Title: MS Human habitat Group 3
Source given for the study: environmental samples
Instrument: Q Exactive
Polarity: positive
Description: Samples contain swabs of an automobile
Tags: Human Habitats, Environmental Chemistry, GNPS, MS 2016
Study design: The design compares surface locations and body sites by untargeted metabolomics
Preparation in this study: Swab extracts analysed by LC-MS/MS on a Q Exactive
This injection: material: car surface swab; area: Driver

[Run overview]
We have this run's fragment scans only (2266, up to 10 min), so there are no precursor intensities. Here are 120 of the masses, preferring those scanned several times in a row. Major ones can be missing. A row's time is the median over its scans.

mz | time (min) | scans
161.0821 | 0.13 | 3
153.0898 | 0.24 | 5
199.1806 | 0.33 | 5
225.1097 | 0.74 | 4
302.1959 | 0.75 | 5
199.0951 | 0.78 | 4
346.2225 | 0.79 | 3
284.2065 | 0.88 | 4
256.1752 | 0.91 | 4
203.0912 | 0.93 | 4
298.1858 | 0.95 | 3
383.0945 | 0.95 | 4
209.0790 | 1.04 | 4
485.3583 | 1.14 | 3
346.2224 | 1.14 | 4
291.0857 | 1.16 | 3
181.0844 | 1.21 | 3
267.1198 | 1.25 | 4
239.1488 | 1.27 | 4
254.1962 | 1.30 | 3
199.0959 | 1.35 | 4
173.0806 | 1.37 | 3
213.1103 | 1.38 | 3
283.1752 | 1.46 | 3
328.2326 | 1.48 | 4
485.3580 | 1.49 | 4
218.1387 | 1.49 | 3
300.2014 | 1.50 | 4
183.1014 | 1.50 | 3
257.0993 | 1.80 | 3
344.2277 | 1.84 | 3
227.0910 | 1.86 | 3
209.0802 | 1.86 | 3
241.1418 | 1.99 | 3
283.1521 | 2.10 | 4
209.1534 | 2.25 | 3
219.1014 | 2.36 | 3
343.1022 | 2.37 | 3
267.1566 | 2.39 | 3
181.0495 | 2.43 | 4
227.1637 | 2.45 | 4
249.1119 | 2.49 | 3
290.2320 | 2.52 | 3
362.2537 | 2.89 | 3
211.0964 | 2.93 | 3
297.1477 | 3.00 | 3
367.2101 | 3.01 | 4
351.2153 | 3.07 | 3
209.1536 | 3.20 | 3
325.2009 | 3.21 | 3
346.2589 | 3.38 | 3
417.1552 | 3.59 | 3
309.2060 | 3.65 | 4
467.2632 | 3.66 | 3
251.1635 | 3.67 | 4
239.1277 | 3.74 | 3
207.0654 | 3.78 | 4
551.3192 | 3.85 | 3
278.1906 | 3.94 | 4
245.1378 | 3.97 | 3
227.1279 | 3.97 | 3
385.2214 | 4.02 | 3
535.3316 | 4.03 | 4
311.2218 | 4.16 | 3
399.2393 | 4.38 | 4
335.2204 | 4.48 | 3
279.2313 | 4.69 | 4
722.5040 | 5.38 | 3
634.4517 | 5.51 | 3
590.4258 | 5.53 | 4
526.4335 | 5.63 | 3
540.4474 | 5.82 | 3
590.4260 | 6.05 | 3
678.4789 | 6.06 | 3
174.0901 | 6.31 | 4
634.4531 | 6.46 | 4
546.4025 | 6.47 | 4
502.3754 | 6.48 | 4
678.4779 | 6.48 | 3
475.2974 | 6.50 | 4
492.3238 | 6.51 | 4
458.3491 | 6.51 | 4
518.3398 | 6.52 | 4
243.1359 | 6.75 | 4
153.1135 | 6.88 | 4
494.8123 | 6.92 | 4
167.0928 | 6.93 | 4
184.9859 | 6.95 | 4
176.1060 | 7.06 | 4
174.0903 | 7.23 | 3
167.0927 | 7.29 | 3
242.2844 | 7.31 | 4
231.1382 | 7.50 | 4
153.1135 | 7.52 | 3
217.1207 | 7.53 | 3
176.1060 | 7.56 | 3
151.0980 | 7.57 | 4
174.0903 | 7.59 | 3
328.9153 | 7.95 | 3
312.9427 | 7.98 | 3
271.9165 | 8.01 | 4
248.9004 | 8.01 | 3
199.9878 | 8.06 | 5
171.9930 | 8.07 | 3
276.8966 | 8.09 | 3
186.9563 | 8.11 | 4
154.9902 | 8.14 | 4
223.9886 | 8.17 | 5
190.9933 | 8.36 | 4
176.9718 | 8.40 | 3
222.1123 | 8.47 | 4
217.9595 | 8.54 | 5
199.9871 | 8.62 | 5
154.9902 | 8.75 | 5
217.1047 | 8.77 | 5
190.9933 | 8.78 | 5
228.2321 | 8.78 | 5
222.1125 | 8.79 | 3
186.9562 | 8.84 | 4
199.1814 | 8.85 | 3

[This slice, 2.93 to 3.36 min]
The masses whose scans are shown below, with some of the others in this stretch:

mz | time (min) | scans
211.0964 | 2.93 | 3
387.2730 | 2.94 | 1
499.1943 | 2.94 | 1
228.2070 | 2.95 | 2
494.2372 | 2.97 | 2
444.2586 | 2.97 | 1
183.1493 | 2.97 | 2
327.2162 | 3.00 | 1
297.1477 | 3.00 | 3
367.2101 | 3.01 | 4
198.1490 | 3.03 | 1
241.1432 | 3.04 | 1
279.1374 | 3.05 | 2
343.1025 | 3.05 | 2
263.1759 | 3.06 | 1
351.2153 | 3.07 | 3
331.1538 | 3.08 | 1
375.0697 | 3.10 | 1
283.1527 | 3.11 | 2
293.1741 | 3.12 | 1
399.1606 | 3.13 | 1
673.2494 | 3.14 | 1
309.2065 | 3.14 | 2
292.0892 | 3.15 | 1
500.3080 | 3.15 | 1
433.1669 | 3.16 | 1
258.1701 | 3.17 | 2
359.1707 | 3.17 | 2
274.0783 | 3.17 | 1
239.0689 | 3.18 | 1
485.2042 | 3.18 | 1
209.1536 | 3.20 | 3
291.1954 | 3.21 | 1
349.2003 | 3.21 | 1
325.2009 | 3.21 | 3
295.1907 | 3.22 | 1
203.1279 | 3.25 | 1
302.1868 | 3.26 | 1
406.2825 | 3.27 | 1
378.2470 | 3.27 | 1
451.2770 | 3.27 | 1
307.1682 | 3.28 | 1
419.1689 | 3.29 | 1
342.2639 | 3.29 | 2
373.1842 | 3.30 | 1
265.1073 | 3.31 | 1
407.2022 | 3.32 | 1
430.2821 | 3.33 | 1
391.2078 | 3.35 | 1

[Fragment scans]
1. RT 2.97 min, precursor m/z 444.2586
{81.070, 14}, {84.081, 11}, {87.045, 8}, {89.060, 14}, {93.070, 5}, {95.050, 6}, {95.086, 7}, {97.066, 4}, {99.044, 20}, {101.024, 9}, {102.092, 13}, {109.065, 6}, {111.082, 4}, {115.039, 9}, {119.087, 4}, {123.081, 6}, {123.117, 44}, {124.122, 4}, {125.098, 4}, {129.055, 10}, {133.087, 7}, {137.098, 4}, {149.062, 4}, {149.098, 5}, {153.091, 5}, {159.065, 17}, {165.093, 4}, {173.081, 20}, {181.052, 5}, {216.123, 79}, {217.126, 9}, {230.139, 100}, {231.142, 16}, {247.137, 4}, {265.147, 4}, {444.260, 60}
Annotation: Best ion formula, uncertain: C22H38NO8+.
Possible structures for C22H37NO8 [M+H]+ (probability): CCOC(=O)CCC(=O)OCCN1C(C)(C)CC(OC(=O)CCC(=O)OC)CC1(C)C (in silico) 12% | something else 88%
Peaks: m/z 81.070 C6H9+ | m/z 84.081 C5H10N+ | m/z 87.045 C4H7O2+ | m/z 89.060 C4H9O2+ | m/z 93.070 C7H9+ | m/z 95.050 C6H7O+ | m/z 95.086 C7H11+ | m/z 99.044 C5H7O2+ | m/z 101.024 C4H5O3+ | m/z 102.092 C5H12NO+ | m/z 109.065 C7H9O+ | m/z 115.039 C5H7O3+ | m/z 123.117 C9H15+ | m/z 129.055 C6H9O3+ | m/z 153.091 C9H13O2+ | m/z 159.065 C7H11O4+ | m/z 173.081 C8H13O4+ | m/z 216.123 C10H18NO4+ | m/z 230.139 C11H20NO4+ | m/z 444.260 C22H38NO8+ (precursor)

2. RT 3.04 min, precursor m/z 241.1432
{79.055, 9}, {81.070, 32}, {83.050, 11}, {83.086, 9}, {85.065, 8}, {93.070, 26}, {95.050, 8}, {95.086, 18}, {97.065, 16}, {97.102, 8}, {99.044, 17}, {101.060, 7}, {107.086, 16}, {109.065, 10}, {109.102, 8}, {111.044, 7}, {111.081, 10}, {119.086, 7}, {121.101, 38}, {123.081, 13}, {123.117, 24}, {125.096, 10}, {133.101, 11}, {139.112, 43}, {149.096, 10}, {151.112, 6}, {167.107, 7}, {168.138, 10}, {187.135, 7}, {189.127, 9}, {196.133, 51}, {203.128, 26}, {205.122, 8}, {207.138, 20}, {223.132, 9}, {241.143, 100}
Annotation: Best ion formula, uncertain: C13H21O4+.
Possible structures for C13H20O4 [M+H]+ (probability): bis(prop-2-enyl) heptanedioate, C=CCOC(=O)CCCCCC(=O)OCC=C 4% | C#CCOC(=O)CCCCCCCCC(=O)O (in silico) 3% | 9-acetyloxynona-2,7-dienyl acetate, CC(=O)OCC=CCCCC=CCOC(C)=O 3% | something else 90%
Peaks: m/z 79.055 C6H7+ loss of C7H14O4 | m/z 81.070 C6H9+ loss of C7H12O4 | m/z 83.050 C5H7O+ loss of C8H14O3 | m/z 83.086 C6H11+ loss of C7H10O4 | m/z 85.065 C5H9O+ loss of C8H12O3 | m/z 93.070 C7H9+ loss of C6H12O4 | m/z 95.050 C6H7O+ loss of C7H14O3 | m/z 95.086 C7H11+ loss of C6H10O4 | m/z 97.065 C6H9O+ loss of C7H12O3 | m/z 97.102 C7H13+ loss of C6H8O4 | m/z 99.044 C5H7O2+ loss of C8H14O2 | m/z 101.060 C5H9O2+ loss of C8H12O2 | m/z 107.086 C8H11+ loss of C5H10O4 | m/z 109.065 C7H9O+ loss of C6H12O3 | m/z 109.102 C8H13+ loss of C5H8O4 | m/z 111.044 C6H7O2+ loss of C7H14O2 | m/z 111.081 C7H11O+ loss of C6H10O3 | m/z 119.086 C9H11+ loss of C4H10O4 | m/z 121.101 C9H13+ loss of C4H8O4 | m/z 123.117 C9H15+ loss of C4H6O4 | m/z 139.112 C9H15O+ loss of C4H6O3 | m/z 149.096 C10H13O+ loss of C3H8O3 | m/z 151.112 C10H15O+ loss of C3H6O3 | m/z 167.107 C10H15O2+ loss of C3H6O2 | m/z 203.128 C10H19O4+ loss of C3H2 | m/z 205.122 C13H17O2+ loss of 2 H2O | m/z 241.143 C13H21O4+ (precursor)

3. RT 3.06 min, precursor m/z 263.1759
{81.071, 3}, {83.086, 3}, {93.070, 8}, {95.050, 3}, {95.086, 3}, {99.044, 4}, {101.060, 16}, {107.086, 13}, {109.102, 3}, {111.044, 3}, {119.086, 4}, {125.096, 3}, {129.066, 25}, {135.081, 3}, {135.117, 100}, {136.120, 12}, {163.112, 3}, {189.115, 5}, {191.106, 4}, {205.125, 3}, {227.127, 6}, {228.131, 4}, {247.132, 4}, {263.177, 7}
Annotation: Low-mass fragments fit 135.117 C10H15+, 129.066 C5H9N2O2+, 107.086 C8H11+, 101.060 C5H9O2+, 93.070 C7H9+. Ranked ion formulas (unconfirmed): C15H23N2O2+ 0.19.

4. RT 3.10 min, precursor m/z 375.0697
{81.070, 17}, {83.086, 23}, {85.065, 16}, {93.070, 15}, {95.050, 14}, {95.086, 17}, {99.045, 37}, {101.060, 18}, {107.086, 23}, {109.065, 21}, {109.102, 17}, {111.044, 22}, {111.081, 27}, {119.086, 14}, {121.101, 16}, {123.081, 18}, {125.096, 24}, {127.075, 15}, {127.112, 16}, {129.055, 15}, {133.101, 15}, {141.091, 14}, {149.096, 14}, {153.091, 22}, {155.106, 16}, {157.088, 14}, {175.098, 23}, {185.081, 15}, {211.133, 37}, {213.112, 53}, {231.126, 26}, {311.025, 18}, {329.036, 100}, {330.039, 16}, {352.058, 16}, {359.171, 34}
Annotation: Low-mass fragments fit 141.091 C8H13O2+, 129.055 C6H9O3+, 127.112 C8H15O+, 127.075 C7H11O2+, 121.101 C9H13+, 119.086 C9H11+, 111.081 C7H11O+, 111.044 C6H7O2+, 109.102 C8H13+, 109.065 C7H9O+, 107.086 C8H11+, 101.060 C5H9O2+, 99.045 C5H7O2+, 95.086 C7H11+, 95.050 C6H7O+, 93.070 C7H9+, 85.065 C5H9O+, 83.086 C6H11+, 81.070 C6H9+.

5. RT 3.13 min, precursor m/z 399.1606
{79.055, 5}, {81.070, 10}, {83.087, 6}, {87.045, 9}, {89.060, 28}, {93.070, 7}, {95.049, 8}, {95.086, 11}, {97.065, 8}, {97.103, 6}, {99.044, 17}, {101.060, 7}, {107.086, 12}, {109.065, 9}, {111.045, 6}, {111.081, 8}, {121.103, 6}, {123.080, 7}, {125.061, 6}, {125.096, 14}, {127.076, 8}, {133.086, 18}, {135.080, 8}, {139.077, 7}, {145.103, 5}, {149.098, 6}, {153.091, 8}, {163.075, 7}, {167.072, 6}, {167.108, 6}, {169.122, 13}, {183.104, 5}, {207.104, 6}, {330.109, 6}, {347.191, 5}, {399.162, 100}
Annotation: Best ion formula, uncertain: C17H28NaO9+. Another ion of the same compound would help confirm this.
Peaks: m/z 81.070 C6H9+ | m/z 87.045 C4H7O2+ | m/z 89.060 C4H9O2+ | m/z 93.070 C7H9+ | m/z 95.049 C6H7O+ | m/z 95.086 C7H11+ | m/z 97.065 C6H9O+ | m/z 99.044 C5H7O2+ | m/z 101.060 C5H9O2+ | m/z 107.086 C8H11+ | m/z 109.065 C7H9O+ | m/z 111.081 C7H11O+ | m/z 127.076 C7H11O2+ | m/z 153.091 C9H13O2+ | m/z 163.075 C10H11O2+ | m/z 169.122 C10H17O2+ | m/z 399.162 C17H28NaO9+ (precursor)

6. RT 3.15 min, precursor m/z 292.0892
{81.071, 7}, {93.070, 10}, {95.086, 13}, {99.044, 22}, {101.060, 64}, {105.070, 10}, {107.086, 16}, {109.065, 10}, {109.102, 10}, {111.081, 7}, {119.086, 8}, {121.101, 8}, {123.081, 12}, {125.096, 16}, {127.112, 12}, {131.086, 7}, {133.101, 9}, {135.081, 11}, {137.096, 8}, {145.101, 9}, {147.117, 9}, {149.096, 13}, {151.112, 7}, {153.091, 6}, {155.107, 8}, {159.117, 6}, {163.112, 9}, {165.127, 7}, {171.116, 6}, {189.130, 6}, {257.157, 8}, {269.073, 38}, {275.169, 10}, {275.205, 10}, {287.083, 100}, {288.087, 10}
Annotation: Low-mass fragments fit 111.081 C7H11O+, 109.065 C7H9O+, 101.060 C5H9O2+, 99.044 C5H7O2+, 81.071 C6H9+.

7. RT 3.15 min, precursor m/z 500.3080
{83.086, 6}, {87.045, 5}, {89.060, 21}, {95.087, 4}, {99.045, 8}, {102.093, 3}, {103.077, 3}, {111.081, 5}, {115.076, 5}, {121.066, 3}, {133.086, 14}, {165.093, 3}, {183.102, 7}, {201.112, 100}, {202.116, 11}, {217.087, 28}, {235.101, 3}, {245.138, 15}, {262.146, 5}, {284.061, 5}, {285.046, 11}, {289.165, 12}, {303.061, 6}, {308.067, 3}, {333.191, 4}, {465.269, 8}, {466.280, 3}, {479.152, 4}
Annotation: Low-mass fragments fit 115.076 C6H11O2+, 111.081 C7H11O+, 99.045 C5H7O2+, 89.060 C4H9O2+, 83.086 C6H11+.

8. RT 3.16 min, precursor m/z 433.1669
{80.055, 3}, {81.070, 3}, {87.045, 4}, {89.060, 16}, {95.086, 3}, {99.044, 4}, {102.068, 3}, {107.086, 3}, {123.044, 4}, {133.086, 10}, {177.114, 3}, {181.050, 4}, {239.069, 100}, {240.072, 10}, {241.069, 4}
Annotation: Low-mass fragments fit 89.060 C4H9O2+.

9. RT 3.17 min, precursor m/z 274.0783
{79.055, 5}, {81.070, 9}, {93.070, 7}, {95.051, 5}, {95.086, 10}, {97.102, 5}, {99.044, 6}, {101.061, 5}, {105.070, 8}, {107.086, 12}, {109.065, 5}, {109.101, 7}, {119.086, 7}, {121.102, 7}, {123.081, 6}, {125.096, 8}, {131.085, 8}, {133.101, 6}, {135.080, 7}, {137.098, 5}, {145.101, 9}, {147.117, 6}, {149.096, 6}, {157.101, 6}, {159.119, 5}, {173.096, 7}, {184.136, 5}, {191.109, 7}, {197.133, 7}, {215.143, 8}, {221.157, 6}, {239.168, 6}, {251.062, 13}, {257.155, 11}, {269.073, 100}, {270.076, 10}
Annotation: Low-mass fragments fit 99.044 C5H7O2+, 93.070 C7H9+.

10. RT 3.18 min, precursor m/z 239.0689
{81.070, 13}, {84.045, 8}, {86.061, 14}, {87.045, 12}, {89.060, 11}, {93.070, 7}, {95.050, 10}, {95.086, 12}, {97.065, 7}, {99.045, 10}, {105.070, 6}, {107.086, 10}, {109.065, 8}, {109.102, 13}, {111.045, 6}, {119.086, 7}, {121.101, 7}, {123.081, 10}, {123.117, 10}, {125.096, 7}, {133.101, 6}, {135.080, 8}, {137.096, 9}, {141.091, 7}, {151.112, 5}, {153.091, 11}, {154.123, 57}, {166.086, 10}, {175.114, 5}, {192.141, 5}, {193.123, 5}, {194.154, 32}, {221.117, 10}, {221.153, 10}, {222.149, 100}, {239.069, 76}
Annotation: Low-mass fragments fit 141.091 C8H13O2+, 119.086 C9H11+, 109.065 C7H9O+, 105.070 C8H9+, 99.045 C5H7O2+, 97.065 C6H9O+, 95.086 C7H11+, 95.050 C6H7O+, 93.070 C7H9+, 89.060 C4H9O2+, 87.045 C4H7O2+, 86.061 C4H8NO+, 84.045 C4H6NO+, 81.070 C6H9+.

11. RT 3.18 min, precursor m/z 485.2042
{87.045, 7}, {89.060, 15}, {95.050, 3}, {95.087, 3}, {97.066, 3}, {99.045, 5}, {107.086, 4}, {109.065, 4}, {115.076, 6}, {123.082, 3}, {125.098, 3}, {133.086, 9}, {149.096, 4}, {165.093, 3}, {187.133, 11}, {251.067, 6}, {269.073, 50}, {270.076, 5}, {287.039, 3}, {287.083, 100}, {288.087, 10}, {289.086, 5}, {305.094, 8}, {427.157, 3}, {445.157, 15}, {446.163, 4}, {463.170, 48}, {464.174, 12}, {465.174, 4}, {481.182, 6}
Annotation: Low-mass fragments fit 115.076 C6H11O2+, 89.060 C4H9O2+.

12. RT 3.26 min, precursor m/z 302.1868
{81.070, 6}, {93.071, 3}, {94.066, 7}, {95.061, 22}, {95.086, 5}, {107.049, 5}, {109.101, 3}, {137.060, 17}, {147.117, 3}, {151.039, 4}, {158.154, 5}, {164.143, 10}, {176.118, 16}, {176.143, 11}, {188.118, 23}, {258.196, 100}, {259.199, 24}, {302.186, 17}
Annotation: Mass differences fit CO2 to 258.196. Low-mass fragments fit 164.143 C11H18N+, 95.061 C5H7N2+, 94.066 C6H8N+, 81.070 C6H9+. Ranked ion formulas (unconfirmed): C17H24N3O2+ 0.14.

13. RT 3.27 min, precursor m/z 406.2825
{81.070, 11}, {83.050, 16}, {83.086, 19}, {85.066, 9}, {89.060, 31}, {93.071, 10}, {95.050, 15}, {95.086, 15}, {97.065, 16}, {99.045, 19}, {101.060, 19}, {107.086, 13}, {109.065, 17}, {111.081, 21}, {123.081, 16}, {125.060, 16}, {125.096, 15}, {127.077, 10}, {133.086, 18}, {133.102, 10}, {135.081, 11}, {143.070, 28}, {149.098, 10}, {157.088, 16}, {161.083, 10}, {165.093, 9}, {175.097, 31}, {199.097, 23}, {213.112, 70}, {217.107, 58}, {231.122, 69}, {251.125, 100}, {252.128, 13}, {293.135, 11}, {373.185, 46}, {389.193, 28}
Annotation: Low-mass fragments fit 125.060 C7H9O2+, 111.081 C7H11O+, 109.065 C7H9O+, 107.086 C8H11+, 101.060 C5H9O2+, 99.045 C5H7O2+, 97.065 C6H9O+, 95.086 C7H11+, 95.050 C6H7O+, 89.060 C4H9O2+, 83.086 C6H11+, 83.050 C5H7O+, 81.070 C6H9+.

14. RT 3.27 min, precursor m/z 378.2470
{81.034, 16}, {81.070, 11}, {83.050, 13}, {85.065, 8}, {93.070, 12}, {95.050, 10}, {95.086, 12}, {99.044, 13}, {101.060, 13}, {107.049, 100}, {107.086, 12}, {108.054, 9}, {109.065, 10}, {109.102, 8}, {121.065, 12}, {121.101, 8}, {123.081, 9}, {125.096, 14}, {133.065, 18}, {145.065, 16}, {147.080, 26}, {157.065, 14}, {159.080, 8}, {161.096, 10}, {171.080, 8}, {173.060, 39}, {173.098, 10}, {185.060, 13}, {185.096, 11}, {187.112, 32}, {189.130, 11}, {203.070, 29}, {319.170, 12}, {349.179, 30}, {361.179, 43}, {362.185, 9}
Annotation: Low-mass fragments fit 121.101 C9H13+, 121.065 C8H9O+, 109.102 C8H13+, 109.065 C7H9O+, 107.086 C8H11+, 107.049 C7H7O+, 101.060 C5H9O2+, 99.044 C5H7O2+, 95.086 C7H11+, 95.050 C6H7O+, 93.070 C7H9+, 85.065 C5H9O+, 83.050 C5H7O+, 81.070 C6H9+, 81.034 C5H5O+.

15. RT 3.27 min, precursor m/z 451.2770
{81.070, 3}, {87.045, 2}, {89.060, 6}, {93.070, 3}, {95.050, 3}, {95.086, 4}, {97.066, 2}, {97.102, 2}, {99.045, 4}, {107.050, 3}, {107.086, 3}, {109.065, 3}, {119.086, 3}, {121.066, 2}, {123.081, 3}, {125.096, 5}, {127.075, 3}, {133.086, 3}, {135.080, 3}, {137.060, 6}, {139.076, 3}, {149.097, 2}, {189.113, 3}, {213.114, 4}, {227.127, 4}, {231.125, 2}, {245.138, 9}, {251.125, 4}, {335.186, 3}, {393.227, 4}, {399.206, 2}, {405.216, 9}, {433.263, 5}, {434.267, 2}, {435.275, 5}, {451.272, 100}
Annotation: Low-mass fragments fit 127.075 C7H11O2+, 119.086 C9H11+, 109.065 C7H9O+, 107.086 C8H11+, 107.050 C7H7O+, 99.045 C5H7O2+, 95.086 C7H11+, 95.050 C6H7O+, 93.070 C7H9+, 89.060 C4H9O2+, 81.070 C6H9+.

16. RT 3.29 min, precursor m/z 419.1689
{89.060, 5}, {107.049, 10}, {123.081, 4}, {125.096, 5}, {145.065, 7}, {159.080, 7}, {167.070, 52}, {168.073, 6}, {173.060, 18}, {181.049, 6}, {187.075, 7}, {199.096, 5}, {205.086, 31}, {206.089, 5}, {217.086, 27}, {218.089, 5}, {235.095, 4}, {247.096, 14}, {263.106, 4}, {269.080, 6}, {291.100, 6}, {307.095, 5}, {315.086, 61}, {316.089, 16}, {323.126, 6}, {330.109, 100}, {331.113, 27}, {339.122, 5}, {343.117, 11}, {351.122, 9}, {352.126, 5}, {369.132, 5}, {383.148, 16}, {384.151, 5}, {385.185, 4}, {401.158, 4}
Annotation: Likely syringaresinol, COc1cc(C2OCC3C(c4cc(OC)c(O)c(OC)c4)OCC23)cc(OC)c1O or a close isomer (C22H26O8, [M+H]+).
Possible structures for C22H26O8 [M+H]+ (probability): syringaresinol, COc1cc(C2OCC3C(c4cc(OC)c(O)c(OC)c4)OCC23)cc(OC)c1O 33% | something else 67%
Peaks: m/z 89.060 C4H9O2+ | m/z 107.049 C7H7O+ | m/z 145.065 C10H9O+ | m/z 159.080 C11H11O+ | m/z 167.070 C9H11O3+ | m/z 173.060 C11H9O2+ | m/z 181.049 C9H9O4+ | m/z 187.075 C12H11O2+ | m/z 199.096 C10H15O4+ | m/z 205.086 C12H13O3+ | m/z 217.086 C13H13O3+ | m/z 247.096 C14H15O4+ loss of C8H12O4 | m/z 269.080 C16H13O4+ loss of C6H14O4 | m/z 315.086 C17H15O6+ loss of C5H12O2 | m/z 330.109 C18H18O6+• | m/z 339.122 C20H19O5+ | m/z 343.117 C19H19O6+ loss of C3H8O2 | m/z 351.122 C21H19O5+ | m/z 383.148 C22H23O6+ loss of 2 H2O | m/z 401.158 C22H25O7+ loss of H2O

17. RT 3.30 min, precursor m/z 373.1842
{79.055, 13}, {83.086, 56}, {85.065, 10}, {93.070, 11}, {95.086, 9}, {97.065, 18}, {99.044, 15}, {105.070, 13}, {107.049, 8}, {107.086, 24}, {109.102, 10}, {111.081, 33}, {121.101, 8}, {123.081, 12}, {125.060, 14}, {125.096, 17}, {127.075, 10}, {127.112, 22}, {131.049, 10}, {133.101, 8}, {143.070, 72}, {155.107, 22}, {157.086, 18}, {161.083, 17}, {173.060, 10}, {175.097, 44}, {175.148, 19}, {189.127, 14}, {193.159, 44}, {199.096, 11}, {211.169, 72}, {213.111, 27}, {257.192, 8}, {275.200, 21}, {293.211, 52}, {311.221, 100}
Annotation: Low-mass fragments fit 143.070 C7H11O3+, 127.112 C8H15O+, 127.075 C7H11O2+, 125.060 C7H9O2+, 121.101 C9H13+, 111.081 C7H11O+, 109.102 C8H13+, 107.086 C8H11+, 107.049 C7H7O+, 105.070 C8H9+, 99.044 C5H7O2+, 97.065 C6H9O+, 95.086 C7H11+, 93.070 C7H9+, 85.065 C5H9O+, 83.086 C6H11+, 79.055 C6H7+.

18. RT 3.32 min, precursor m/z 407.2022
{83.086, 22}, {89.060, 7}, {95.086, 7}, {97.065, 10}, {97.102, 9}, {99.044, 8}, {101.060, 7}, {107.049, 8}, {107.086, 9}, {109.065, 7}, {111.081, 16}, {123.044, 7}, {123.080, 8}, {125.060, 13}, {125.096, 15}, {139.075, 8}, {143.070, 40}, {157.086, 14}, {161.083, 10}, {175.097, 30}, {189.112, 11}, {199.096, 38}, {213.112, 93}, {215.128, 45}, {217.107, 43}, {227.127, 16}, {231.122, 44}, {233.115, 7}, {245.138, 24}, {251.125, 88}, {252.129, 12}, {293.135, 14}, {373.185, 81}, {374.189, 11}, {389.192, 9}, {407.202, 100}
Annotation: Low-mass fragments fit 157.086 C8H13O3+, 125.060 C7H9O2+, 123.044 C7H7O2+, 111.081 C7H11O+, 109.065 C7H9O+, 107.086 C8H11+, 107.049 C7H7O+, 101.060 C5H9O2+, 99.044 C5H7O2+, 97.102 C7H13+, 97.065 C6H9O+, 95.086 C7H11+, 89.060 C4H9O2+, 83.086 C6H11+.

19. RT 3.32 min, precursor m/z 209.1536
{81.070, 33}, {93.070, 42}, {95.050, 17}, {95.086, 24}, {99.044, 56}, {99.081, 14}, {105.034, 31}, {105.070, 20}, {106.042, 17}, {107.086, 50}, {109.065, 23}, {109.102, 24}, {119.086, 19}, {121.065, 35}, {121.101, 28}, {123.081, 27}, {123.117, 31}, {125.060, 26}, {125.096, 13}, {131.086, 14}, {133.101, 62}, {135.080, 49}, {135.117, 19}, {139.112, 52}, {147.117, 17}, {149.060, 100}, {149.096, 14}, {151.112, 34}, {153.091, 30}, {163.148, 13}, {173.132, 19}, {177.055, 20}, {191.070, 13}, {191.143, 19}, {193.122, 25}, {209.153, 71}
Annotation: Likely formula C13H20O2 ([M+H]+, ion C13H21O2+).
Possible structures for C13H20O2 [M+H]+ (probability): hydroxy-beta-ionone, CC(=O)C=CC1=C(C)CC(O)CC1(C)C 6% | CC(=O)C=CC12OC1(C)CCCC2(C)C 4% | something else 90%
Peaks: m/z 81.070 C6H9+ loss of C7H12O2 | m/z 93.070 C7H9+ loss of C6H12O2 | m/z 95.050 C6H7O+ loss of C7H14O | m/z 95.086 C7H11+ loss of C6H10O2 | m/z 99.044 C5H7O2+ loss of C8H14 | m/z 99.081 C6H11O+ loss of C7H10O | m/z 105.034 C7H5O+ | m/z 105.070 C8H9+ loss of C5H12O2 | m/z 106.042 C7H6O+• | m/z 107.086 C8H11+ loss of C5H10O2 | m/z 109.065 C7H9O+ loss of C6H12O | m/z 109.102 C8H13+ loss of C5H8O2 | m/z 119.086 C9H11+ loss of C4H10O2 | m/z 121.065 C8H9O+ loss of C5H12O | m/z 121.101 C9H13+ loss of C4H8O2 | m/z 123.117 C9H15+ loss of C4H6O2 | m/z 125.060 C7H9O2+ loss of C6H12 | m/z 131.086 C10H11+ | m/z 135.117 C10H15+ loss of C3H6O2 | m/z 139.112 C9H15O+ loss of C4H6O | m/z 147.117 C11H15+ loss of C2H6O2 | m/z 149.096 C10H13O+ loss of C3H8O | m/z 151.112 C10H15O+ loss of C3H6O | m/z 153.091 C9H13O2+ loss of C4H8 | m/z 163.148 C12H19+ loss of CH2O2 | m/z 173.132 C13H17+ loss of 2 H2O | m/z 191.143 C13H19O+ loss of H2O | m/z 193.122 C12H17O2+ loss of CH4 | m/z 209.153 C13H21O2+ (precursor)

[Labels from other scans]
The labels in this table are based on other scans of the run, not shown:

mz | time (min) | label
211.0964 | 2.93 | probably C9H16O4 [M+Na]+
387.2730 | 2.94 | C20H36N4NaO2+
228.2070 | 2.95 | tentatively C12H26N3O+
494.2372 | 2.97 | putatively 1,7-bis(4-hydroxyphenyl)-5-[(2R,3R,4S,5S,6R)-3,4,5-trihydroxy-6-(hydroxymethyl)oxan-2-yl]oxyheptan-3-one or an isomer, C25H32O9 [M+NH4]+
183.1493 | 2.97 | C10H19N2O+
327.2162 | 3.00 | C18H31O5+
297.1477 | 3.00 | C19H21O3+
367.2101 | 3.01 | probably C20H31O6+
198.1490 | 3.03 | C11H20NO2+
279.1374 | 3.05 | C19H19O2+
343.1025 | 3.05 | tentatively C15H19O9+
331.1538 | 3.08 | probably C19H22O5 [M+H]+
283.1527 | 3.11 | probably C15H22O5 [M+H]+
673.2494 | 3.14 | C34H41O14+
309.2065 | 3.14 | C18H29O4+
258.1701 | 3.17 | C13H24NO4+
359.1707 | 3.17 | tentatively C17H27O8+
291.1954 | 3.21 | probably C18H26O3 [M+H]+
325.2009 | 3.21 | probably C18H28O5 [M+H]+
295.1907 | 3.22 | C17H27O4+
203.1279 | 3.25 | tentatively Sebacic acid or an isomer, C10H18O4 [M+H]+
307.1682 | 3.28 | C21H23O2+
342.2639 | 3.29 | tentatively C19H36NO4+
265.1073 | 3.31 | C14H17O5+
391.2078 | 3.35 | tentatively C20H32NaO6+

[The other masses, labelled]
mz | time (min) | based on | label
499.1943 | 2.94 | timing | probably [M+Na]+ of the molecule that gives 494.2372 (C25H32O9)
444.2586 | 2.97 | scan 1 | tentatively C22H38NO8+
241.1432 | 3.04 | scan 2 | tentatively C13H21O4+
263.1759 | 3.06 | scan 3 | unknown
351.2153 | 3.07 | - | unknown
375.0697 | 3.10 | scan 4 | unknown
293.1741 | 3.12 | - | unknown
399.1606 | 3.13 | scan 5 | tentatively C17H28NaO9+
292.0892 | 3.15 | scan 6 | unknown
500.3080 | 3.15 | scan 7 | unknown
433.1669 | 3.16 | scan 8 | unknown
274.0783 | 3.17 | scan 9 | unknown
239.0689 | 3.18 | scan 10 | unknown
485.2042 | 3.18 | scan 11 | unknown
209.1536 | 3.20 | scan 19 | probably C13H20O2 [M+H]+
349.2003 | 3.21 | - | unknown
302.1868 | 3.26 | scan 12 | unknown
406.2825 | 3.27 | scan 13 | unknown
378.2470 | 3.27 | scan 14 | unknown
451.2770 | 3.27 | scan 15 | unknown
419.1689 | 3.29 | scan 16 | likely syringaresinol or an isomer, C22H26O8 [M+H]+
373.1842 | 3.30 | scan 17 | unknown
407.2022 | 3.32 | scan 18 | unknown
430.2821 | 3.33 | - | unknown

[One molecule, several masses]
- At 2.97 min, 2 masses probably come from one molecule, putatively 1,7-bis(4-hydroxyphenyl)-5-[(2R,3R,4S,5S,6R)-3,4,5-trihydroxy-6-(hydroxymethyl)oxan-2-yl]oxyheptan-3-one or an isomer (C25H32O9): 494.2372 [M+NH4]+ and 499.1943 [M+Na]+.